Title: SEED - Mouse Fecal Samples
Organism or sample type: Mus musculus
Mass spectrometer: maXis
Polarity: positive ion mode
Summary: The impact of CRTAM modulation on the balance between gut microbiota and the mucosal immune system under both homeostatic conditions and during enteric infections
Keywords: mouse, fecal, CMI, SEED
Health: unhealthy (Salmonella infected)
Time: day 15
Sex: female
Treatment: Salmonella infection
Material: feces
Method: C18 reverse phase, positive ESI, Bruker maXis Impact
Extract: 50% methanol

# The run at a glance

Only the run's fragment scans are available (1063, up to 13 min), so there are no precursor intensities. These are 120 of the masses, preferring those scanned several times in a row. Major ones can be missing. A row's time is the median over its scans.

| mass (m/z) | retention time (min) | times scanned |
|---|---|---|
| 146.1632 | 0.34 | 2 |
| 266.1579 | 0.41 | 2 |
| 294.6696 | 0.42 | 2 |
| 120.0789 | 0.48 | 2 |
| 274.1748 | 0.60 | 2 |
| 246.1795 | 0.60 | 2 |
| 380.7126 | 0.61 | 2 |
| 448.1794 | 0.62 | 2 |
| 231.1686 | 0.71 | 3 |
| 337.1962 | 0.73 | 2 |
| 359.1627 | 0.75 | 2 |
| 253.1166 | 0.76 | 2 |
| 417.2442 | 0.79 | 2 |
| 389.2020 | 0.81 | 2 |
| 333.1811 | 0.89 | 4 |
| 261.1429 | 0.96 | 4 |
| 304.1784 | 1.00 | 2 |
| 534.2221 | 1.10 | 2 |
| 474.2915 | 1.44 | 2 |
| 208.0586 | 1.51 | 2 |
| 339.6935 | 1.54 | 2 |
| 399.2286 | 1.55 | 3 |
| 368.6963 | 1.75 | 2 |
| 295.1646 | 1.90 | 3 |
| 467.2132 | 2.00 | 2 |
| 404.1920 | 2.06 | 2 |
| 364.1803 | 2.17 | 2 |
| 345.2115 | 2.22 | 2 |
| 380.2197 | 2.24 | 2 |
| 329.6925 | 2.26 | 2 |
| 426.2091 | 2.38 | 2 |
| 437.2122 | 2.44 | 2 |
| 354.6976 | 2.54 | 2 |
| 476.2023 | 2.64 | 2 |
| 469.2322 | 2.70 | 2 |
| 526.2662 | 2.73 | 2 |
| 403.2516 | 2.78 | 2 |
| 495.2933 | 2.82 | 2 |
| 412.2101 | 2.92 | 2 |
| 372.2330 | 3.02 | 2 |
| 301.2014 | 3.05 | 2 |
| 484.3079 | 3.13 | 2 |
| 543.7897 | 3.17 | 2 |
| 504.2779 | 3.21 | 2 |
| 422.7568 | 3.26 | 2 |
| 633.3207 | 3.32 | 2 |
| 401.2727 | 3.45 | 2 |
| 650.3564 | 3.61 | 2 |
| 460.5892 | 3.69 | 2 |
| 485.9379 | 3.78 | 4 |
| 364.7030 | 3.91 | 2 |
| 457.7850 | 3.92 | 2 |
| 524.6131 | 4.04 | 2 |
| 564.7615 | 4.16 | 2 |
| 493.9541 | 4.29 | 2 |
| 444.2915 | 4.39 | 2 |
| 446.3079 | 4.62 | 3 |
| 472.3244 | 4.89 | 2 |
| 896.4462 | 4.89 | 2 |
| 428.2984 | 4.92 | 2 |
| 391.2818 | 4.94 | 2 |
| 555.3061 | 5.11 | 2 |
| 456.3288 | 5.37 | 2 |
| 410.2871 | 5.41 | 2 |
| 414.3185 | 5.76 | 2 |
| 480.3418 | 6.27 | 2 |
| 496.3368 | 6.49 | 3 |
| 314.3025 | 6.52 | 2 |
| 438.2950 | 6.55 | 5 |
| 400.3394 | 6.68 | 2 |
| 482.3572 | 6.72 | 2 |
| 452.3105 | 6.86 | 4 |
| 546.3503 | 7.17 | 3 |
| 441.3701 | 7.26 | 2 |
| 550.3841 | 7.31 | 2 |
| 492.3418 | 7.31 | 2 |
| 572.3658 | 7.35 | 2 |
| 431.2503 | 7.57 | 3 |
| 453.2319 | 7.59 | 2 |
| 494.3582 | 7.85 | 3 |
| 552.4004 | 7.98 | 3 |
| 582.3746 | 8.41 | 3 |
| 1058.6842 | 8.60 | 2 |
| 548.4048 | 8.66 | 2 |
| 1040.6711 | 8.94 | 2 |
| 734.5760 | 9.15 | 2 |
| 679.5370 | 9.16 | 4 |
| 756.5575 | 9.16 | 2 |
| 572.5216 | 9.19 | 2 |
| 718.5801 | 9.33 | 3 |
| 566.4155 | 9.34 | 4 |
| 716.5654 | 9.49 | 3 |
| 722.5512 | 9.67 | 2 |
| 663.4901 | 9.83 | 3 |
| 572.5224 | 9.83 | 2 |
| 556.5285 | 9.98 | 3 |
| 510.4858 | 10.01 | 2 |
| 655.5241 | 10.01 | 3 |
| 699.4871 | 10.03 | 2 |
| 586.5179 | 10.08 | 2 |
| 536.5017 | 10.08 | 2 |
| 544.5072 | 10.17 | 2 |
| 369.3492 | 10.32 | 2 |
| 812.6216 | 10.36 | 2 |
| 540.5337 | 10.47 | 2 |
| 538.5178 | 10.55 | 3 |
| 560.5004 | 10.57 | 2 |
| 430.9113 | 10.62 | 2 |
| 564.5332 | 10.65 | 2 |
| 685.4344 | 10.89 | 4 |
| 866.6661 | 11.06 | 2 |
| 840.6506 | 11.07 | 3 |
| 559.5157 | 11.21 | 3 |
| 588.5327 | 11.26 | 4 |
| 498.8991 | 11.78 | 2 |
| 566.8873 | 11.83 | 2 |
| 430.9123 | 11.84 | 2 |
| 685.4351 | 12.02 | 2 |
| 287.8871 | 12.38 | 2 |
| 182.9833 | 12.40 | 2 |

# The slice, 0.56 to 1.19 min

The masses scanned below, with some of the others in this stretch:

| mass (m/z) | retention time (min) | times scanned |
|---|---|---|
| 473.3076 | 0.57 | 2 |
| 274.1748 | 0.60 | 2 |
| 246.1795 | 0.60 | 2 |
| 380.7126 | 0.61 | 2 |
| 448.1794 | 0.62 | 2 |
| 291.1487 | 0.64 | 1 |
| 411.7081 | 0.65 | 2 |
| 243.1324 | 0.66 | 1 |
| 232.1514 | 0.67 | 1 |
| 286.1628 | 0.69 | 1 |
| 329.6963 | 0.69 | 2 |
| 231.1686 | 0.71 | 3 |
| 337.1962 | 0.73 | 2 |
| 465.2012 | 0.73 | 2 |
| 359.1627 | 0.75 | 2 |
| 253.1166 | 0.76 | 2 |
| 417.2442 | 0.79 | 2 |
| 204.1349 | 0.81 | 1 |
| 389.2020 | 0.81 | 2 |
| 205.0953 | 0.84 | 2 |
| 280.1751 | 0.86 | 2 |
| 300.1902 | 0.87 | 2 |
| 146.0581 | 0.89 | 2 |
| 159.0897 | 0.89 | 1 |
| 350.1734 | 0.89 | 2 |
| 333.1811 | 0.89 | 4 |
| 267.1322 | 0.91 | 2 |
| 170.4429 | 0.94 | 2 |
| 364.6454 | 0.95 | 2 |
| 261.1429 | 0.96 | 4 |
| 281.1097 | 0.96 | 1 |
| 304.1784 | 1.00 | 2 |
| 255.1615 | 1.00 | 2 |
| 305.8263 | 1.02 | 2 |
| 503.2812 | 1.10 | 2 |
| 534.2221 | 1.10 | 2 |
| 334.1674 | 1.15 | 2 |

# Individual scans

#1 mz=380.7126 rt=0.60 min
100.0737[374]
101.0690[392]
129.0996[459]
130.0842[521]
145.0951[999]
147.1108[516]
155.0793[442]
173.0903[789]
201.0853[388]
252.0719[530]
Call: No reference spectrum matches. No confident formula. Low-mass fragments fit 101.0690 C4H9N2O+.

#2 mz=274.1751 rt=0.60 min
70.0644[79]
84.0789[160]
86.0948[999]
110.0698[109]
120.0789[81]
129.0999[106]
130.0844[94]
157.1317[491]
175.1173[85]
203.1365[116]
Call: Ion C12H24N3O4+, likely [M+H]+ of C12H23N3O4; structure open. Estimated probability 0.95. Likely class: Polypeptides.
Peaks: m/z 70.0644 C4H8N+; m/z 84.0789 C5H10N+; m/z 86.0948 C5H12N+; m/z 110.0698 C5H8N3+; m/z 130.0844 C6H12NO2+; m/z 157.1317 C8H17N2O+; m/z 203.1365 C9H19N2O3+ (C3H5NO lost)
Ranked candidates for C12H23N3O4 [M+H]+: Ile-Ala-Ala, CCC(C)C(N)C(=O)NC(C)C(=O)NC(C)C(=O)O, p=15%; Leu-Ala-Ala, CC(C)CC(N)C(=O)NC(C)C(=O)NC(C)C(=O)O, p=11%; none of these, p=74%

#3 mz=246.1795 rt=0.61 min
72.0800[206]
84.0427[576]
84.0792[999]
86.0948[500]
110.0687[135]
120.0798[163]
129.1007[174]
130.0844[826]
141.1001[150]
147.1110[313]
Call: Ion C11H24N3O3+, likely [M+H]+ of C11H23N3O3; structure open. Estimated probability 0.94. Likely class: Carboxylic acids and derivatives.
Peaks: m/z 72.0800 C4H10N+; m/z 84.0427 C4H6NO+; m/z 84.0792 C5H10N+; m/z 86.0948 C5H12N+; m/z 110.0687 C5H8N3+; m/z 130.0844 C6H12NO2+; m/z 141.1001 C7H13N2O+; m/z 147.1110 C6H15N2O2+ (C5H9NO lost)
Ranked candidates for C11H23N3O3 [M+H]+: Valyllysine, CC(C)C(N)C(=O)NC(CCCCN)C(=O)O, p=34%; Lysylvaline, CC(C)C(NC(=O)C(N)CCCCN)C(=O)O, p=6%; none of these, p=60%

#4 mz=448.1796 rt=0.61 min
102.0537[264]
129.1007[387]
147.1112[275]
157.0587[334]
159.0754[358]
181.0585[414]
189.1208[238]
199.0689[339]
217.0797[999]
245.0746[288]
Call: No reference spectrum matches. No confident formula. Low-mass fragments fit 102.0537 C4H8NO2+.

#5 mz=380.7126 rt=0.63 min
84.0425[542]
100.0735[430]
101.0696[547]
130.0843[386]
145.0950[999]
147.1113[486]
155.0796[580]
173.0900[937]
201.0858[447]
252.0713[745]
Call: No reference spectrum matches. No confident formula. Low-mass fragments fit 101.0696 C4H9N2O+.

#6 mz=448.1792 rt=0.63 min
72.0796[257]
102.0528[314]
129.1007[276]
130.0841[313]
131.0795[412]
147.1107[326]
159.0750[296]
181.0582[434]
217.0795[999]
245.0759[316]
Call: Ion formula probably C20H26N5O7+. The call may need more than this one scan. Estimated probability 0.55.
Peaks: m/z 72.0796 C4H10N+; m/z 130.0841 C6H12NO2+; m/z 131.0795 C5H11N2O2+; m/z 147.1107 C6H15N2O2+; m/z 159.0750 C6H11N2O3+; m/z 181.0582 C8H9N2O3+; m/z 217.0795 C8H13N2O5+; m/z 245.0759 C9H13N2O6+
Ranked candidates for C20H25N5O7 [M+H]+: NC(Cc1cnc[nH]1)C(=O)NC(Cc1ccc(O)cc1)C(=O)NC(CCC(=O)O)C(=O)O, p=30%; none of these, p=70%

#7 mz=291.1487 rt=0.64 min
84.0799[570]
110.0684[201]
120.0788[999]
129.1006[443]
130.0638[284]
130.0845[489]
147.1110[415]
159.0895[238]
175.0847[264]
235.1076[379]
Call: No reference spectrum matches. No confident formula. Low-mass fragments fit 84.0799 C5H10N+. Often a marker: 84.0799 (lysine or pipecolate immonium); isomers are possible.

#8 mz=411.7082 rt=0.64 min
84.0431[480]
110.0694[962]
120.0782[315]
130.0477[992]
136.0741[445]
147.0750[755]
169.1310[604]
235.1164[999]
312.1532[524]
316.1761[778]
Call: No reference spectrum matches. No confident formula.

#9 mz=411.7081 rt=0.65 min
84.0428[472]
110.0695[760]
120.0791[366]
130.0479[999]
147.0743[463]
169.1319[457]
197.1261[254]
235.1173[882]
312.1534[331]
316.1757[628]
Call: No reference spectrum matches. No confident formula.

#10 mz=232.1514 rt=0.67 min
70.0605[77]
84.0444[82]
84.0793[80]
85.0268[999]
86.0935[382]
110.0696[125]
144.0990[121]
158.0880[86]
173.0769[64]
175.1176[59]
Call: The ion is C11H22NO4+. Estimated probability 0.95. Likely class: Fatty Acyls. This scan alone may not settle the call.
Peaks: m/z 84.0444 C4H6NO+; m/z 84.0793 C5H10N+; m/z 85.0268 C4H5O2+; m/z 144.0990 C7H14NO2+ (C4H8O2 lost)

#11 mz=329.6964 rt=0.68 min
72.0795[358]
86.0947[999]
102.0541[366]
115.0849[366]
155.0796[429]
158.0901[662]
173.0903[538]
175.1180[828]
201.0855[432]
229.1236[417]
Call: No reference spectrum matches. No confident formula. Low-mass fragments fit 115.0849 C5H11N2O+, 102.0541 C4H8NO2+, 86.0947 C5H12N+, 72.0795 C4H10N+. Often a marker: 86.0947 (leucine or isoleucine immonium); isomers are possible.

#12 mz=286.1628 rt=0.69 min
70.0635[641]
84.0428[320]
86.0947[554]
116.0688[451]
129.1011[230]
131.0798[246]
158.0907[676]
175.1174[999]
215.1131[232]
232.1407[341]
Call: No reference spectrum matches. No confident formula. Low-mass fragments fit 116.0688 C5H10NO2+, 86.0947 C5H12N+, 70.0635 C4H8N+. Often a marker: 86.0947 (leucine or isoleucine immonium), 70.0635 (proline immonium); isomers are possible.

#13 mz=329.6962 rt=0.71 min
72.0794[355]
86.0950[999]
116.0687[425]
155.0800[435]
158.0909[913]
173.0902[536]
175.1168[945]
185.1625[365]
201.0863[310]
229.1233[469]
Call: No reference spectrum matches. No confident formula. Low-mass fragments fit 116.0687 C5H10NO2+, 86.0950 C5H12N+, 72.0794 C4H10N+. Often a marker: 86.0950 (leucine or isoleucine immonium); isomers are possible.

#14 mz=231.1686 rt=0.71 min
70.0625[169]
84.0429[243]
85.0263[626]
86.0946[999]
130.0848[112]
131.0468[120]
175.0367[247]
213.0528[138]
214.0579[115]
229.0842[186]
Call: [M+H]+ of C11H22N2O3; a weak lead is ValylIsoleucine, CCC(C)C(NC(=O)C(N)C(C)C)C(=O)O or something close to it. Estimated probability 0.58. Likely class: Carboxylic acids and derivatives.
Peaks: m/z 84.0429 C4H6NO+; m/z 85.0263 C4H5O2+; m/z 86.0946 C5H12N+; m/z 130.0848 C6H12NO2+

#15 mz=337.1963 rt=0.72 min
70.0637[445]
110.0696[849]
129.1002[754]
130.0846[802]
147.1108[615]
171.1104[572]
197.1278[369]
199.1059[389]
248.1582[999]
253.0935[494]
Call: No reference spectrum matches. No confident formula. Low-mass fragments fit 70.0637 C4H8N+. Often a marker: 70.0637 (proline immonium); isomers are possible.

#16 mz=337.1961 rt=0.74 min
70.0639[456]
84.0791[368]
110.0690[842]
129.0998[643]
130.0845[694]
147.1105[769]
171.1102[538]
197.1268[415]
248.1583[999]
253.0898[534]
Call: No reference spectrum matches. No confident formula. Low-mass fragments fit 84.0791 C5H10N+, 70.0639 C4H8N+. Often a marker: 84.0791 (lysine or pipecolate immonium), 70.0639 (proline immonium); isomers are possible.

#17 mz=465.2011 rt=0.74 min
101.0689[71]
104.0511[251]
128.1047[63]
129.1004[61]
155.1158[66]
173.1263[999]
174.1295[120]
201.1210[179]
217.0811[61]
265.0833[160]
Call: Ion C18H33N4O8S+, likely [M+H]+ of C18H32N4O8S; structure open. Estimated probability 1.00. Likely class: Carboxylic acids and derivatives.
Peaks: m/z 101.0689 C4H9N2O+; m/z 104.0511 C4H10NS+; m/z 155.1158 C8H15N2O+; m/z 173.1263 C8H17N2O2+; m/z 201.1210 C9H17N2O3+; m/z 217.0811 C8H13N2O5+; m/z 265.0833 C9H17N2O5S+
Ranked candidates for C18H32N4O8S [M+H]+: CSCCC(NC(=O)C(NC(=O)C(N)C(C)O)C(C)C)C(=O)NC(CC(=O)O)C(=O)O (in silico), p=19%; none of these, p=81%

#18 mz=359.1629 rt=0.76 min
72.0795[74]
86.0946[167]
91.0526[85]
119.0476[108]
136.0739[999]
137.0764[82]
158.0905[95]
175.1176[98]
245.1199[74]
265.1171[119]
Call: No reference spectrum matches. No confident formula. Low-mass fragments fit 86.0946 C5H12N+, 72.0795 C4H10N+. Often a marker: 86.0946 (leucine or isoleucine immonium); isomers are possible.

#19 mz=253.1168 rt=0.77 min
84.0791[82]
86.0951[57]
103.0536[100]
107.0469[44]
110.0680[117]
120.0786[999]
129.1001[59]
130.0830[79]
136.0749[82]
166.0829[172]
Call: [M+H]+ of C12H16N2O4; a weak lead is Ser-phe, NC(CO)C(=O)NC(Cc1ccccc1)C(=O)O or something close to it. Estimated probability 0.66. Likely class: Carboxylic acids and derivatives.
Peaks: m/z 84.0791 C5H10N+; m/z 86.0951 C5H12N+; m/z 103.0536 C8H7+; m/z 107.0469 C7H7O+

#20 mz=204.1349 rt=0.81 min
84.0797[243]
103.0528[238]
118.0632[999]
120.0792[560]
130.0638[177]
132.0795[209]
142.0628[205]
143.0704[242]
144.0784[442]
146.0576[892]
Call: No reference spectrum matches. Candidate ion formulas, none certain: C13H18NO+, score 0.41. Low-mass fragments fit 84.0797 C5H10N+. Often a marker: 84.0797 (lysine or pipecolate immonium); isomers are possible.

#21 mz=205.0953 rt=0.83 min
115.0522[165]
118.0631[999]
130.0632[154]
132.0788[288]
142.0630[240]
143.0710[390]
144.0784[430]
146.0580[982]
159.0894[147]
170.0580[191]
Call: Tryptophan, C11H12N2O2, [M+H]+, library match (level 2). SMILES NC(Cc1c[nH]c2ccccc12)C(=O)O. Class: Organoheterocyclic compounds > Indoles and derivatives.
Peaks: m/z 115.0522 C9H7+ (C2H6N2O2 lost); m/z 118.0631 C8H8N+ (*c1c[nH]c2ccccc12); m/z 130.0632 C9H8N+ indolylmethyl (quinolinium); m/z 132.0788 C9H10N+ (*Cc1c[nH]c2ccccc12); m/z 142.0630 C10H8N+ (CH5NO2 lost); m/z 144.0784 C10H10N+ (CH3NO2 lost); m/z 146.0580 C9H8NO+ (C2H5NO lost); m/z 159.0894 C10H11N2+ tryptophan immonium; m/z 170.0580 C11H8NO+ (H2O + NH3 lost)

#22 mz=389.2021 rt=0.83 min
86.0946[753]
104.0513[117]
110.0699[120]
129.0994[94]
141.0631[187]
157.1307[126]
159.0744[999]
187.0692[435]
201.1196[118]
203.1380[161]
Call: Ion C16H29N4O7+, likely [M+H]+ of C16H28N4O7; structure open. Estimated probability 0.96.
Peaks: m/z 86.0946 C5H12N+; m/z 110.0699 C5H8N3+; m/z 141.0631 C6H9N2O2+; m/z 157.1307 C8H17N2O+; m/z 159.0744 C6H11N2O3+; m/z 187.0692 C7H11N2O4+; m/z 201.1196 C9H17N2O3+; m/z 203.1380 C9H19N2O3+

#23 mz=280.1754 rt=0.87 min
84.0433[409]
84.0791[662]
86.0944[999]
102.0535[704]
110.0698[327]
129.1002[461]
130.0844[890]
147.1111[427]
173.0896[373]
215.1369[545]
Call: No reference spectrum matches. No confident formula. Low-mass fragments fit 102.0535 C4H8NO2+, 86.0944 C5H12N+, 84.0791 C5H10N+. Often a marker: 86.0944 (leucine or isoleucine immonium), 84.0791 (lysine or pipecolate immonium); isomers are possible.

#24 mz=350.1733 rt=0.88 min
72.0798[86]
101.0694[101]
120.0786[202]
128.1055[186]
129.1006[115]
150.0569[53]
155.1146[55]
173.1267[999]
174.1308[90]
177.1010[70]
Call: [M+H]+ of C14H27N3O5S; a weak lead is Thr-Val-Met, CSCCC(NC(=O)C(NC(=O)C(N)C(C)O)C(C)C)C(=O)O or something close to it. Estimated probability 0.52. Likely class: Carboxylic acids and derivatives.
Peaks: m/z 72.0798 C4H10N+; m/z 101.0694 C4H9N2O+; m/z 128.1055 C7H14NO+; m/z 150.0569 C5H12NO2S+; m/z 173.1267 C8H17N2O2+; m/z 177.1010 C10H13N2O+

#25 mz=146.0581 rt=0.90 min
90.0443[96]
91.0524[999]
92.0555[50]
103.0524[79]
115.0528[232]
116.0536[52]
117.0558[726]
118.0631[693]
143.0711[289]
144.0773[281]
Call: The ion is C9H8NO+. Estimated probability 1.00. Likely class: Indoles and derivatives.
Peaks: m/z 91.0524 C7H7+ (C2HNO lost); m/z 103.0524 C8H7+ (HNCO lost); m/z 118.0631 C8H8N+ (CO lost)

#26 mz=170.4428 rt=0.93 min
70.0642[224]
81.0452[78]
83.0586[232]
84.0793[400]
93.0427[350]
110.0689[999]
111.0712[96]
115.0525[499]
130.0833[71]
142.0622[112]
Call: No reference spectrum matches. No confident formula.

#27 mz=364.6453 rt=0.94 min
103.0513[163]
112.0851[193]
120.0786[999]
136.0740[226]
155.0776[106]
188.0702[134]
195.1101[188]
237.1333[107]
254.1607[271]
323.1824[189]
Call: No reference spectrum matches. No confident formula.

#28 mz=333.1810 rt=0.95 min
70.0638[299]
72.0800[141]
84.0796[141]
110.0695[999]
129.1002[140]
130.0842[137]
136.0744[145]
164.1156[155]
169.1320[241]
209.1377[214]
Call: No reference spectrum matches. No confident formula. Low-mass fragments fit 84.0796 C5H10N+, 72.0800 C4H10N+, 70.0638 C4H8N+. Often a marker: 70.0638 (proline immonium); isomers are possible.

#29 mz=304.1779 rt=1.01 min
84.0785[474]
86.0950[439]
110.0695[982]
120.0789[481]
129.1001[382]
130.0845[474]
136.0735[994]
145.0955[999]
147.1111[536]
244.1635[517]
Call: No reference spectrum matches. No confident formula. Low-mass fragments fit 86.0950 C5H12N+, 84.0785 C5H10N+. Often a marker: 86.0950 (leucine or isoleucine immonium), 84.0785 (lysine or pipecolate immonium); isomers are possible.

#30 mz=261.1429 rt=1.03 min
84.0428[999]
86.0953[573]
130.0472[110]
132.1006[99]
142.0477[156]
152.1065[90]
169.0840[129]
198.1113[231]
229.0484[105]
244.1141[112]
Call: [M+H]+ of C11H20N2O5. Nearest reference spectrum gamma-Glutamylleucine, CC(C)CC(N=C(O)CCC(N)C(=O)O)C(=O)O; the fit is partial, so an isomer is as likely. Belongs to Organic acids and derivatives / Carboxylic acids and derivatives.
Peaks: m/z 84.0428 C4H6NO+; m/z 86.0953 C5H12N+; m/z 130.0472 C5H8NO3+; m/z 132.1006 C6H14NO2+; m/z 142.0477 C6H8NO3+; m/z 152.1065 C9H14NO+; m/z 198.1113 C10H16NO3+ (CH5NO2 lost); m/z 244.1141 C11H18NO5+ (NH3 lost)

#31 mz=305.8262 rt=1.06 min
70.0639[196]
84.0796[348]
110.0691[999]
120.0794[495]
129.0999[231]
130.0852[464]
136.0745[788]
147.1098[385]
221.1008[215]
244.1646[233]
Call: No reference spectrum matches. No confident formula. Low-mass fragments fit 84.0796 C5H10N+, 70.0639 C4H8N+. Often a marker: 84.0796 (lysine or pipecolate immonium), 70.0639 (proline immonium); isomers are possible.

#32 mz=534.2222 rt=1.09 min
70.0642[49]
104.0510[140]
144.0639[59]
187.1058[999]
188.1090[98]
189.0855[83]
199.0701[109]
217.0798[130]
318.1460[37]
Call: Ion C21H36N5O9S+, likely [M+H]+ of C21H35N5O9S; structure open. Estimated probability 0.73.
Peaks: m/z 70.0642 C4H8N+; m/z 104.0510 C4H10NS+; m/z 144.0639 C6H10NO3+; m/z 187.1058 C8H15N2O3+; m/z 189.0855 C7H13N2O4+; m/z 199.0701 C8H11N2O4+

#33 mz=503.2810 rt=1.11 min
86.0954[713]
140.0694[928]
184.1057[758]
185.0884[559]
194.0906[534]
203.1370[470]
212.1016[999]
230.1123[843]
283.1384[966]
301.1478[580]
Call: Ion C21H39N6O8+, likely [M+H]+ of C21H38N6O8; structure open. Estimated probability 0.87. Likely class: Carboxylic acids and derivatives.
Peaks: m/z 86.0954 C5H12N+; m/z 140.0694 C7H10NO2+; m/z 184.1057 C8H14N3O2+; m/z 194.0906 C9H12N3O2+; m/z 203.1370 C9H19N2O3+; m/z 212.1016 C9H14N3O3+; m/z 230.1123 C9H16N3O4+; m/z 301.1478 C12H21N4O5+
Ranked candidates for C21H38N6O8 [M+H]+: CC(C)CC(NC(=O)C(C)NC(=O)C(NC(=O)C(N)CCC(N)=O)C(C)O)C(=O)NC(C)C(=O)O (in silico), p=13%; none of these, p=87%

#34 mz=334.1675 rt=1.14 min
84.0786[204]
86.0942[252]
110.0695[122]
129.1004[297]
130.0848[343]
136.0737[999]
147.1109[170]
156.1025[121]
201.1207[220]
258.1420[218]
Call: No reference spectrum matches. No confident formula. Low-mass fragments fit 156.1025 C8H14NO2+, 86.0942 C5H12N+, 84.0786 C5H10N+. Often a marker: 86.0942 (leucine or isoleucine immonium), 84.0786 (lysine or pipecolate immonium); isomers are possible.

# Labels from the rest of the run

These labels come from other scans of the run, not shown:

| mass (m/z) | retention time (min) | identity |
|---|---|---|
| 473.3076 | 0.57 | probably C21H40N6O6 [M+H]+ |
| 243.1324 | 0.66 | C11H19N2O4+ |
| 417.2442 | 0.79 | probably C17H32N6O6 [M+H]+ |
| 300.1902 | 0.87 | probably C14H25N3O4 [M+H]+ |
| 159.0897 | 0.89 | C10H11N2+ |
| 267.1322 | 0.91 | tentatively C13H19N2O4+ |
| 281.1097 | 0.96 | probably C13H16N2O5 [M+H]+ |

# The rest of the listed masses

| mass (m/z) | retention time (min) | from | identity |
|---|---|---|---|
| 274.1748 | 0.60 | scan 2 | probably C12H23N3O4 [M+H]+ |
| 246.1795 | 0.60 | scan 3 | probably C11H23N3O3 [M+H]+ |
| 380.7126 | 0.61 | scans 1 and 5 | unknown |
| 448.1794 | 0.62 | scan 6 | tentatively C20H26N5O7+ |
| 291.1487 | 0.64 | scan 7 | unknown |
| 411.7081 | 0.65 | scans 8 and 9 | unknown |
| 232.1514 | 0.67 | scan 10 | probably C11H22NO4+ |
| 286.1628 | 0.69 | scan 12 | unknown |
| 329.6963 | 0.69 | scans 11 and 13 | unknown |
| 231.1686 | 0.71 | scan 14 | tentatively ValylIsoleucine or an isomer, C11H22N2O3 [M+H]+ |
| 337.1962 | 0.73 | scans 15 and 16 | unknown |
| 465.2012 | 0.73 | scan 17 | probably C18H32N4O8S [M+H]+ |
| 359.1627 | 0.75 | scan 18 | unknown |
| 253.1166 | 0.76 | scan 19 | tentatively Ser-phe or an isomer, C12H16N2O4 [M+H]+ |
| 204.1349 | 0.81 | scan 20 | unknown |
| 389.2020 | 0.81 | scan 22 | probably C16H28N4O7 [M+H]+ |
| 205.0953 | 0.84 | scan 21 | putatively Tryptophan, C11H12N2O2 [M+H]+ |
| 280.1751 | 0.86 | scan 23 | unknown |
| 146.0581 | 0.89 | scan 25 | C9H8NO+ |
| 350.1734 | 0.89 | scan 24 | tentatively Thr-Val-Met or an isomer, C14H27N3O5S [M+H]+ |
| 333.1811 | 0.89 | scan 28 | unknown |
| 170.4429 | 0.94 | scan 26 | unknown |
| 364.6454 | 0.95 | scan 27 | unknown |
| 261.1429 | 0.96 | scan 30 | tentatively gamma-Glutamylleucine or an isomer, C11H20N2O5 [M+H]+ |
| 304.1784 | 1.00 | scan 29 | unknown |
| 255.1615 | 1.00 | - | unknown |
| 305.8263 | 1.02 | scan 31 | unknown |
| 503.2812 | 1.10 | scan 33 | probably C21H38N6O8 [M+H]+ |
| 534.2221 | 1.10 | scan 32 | probably C21H35N5O9S [M+H]+ |
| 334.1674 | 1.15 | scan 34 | unknown |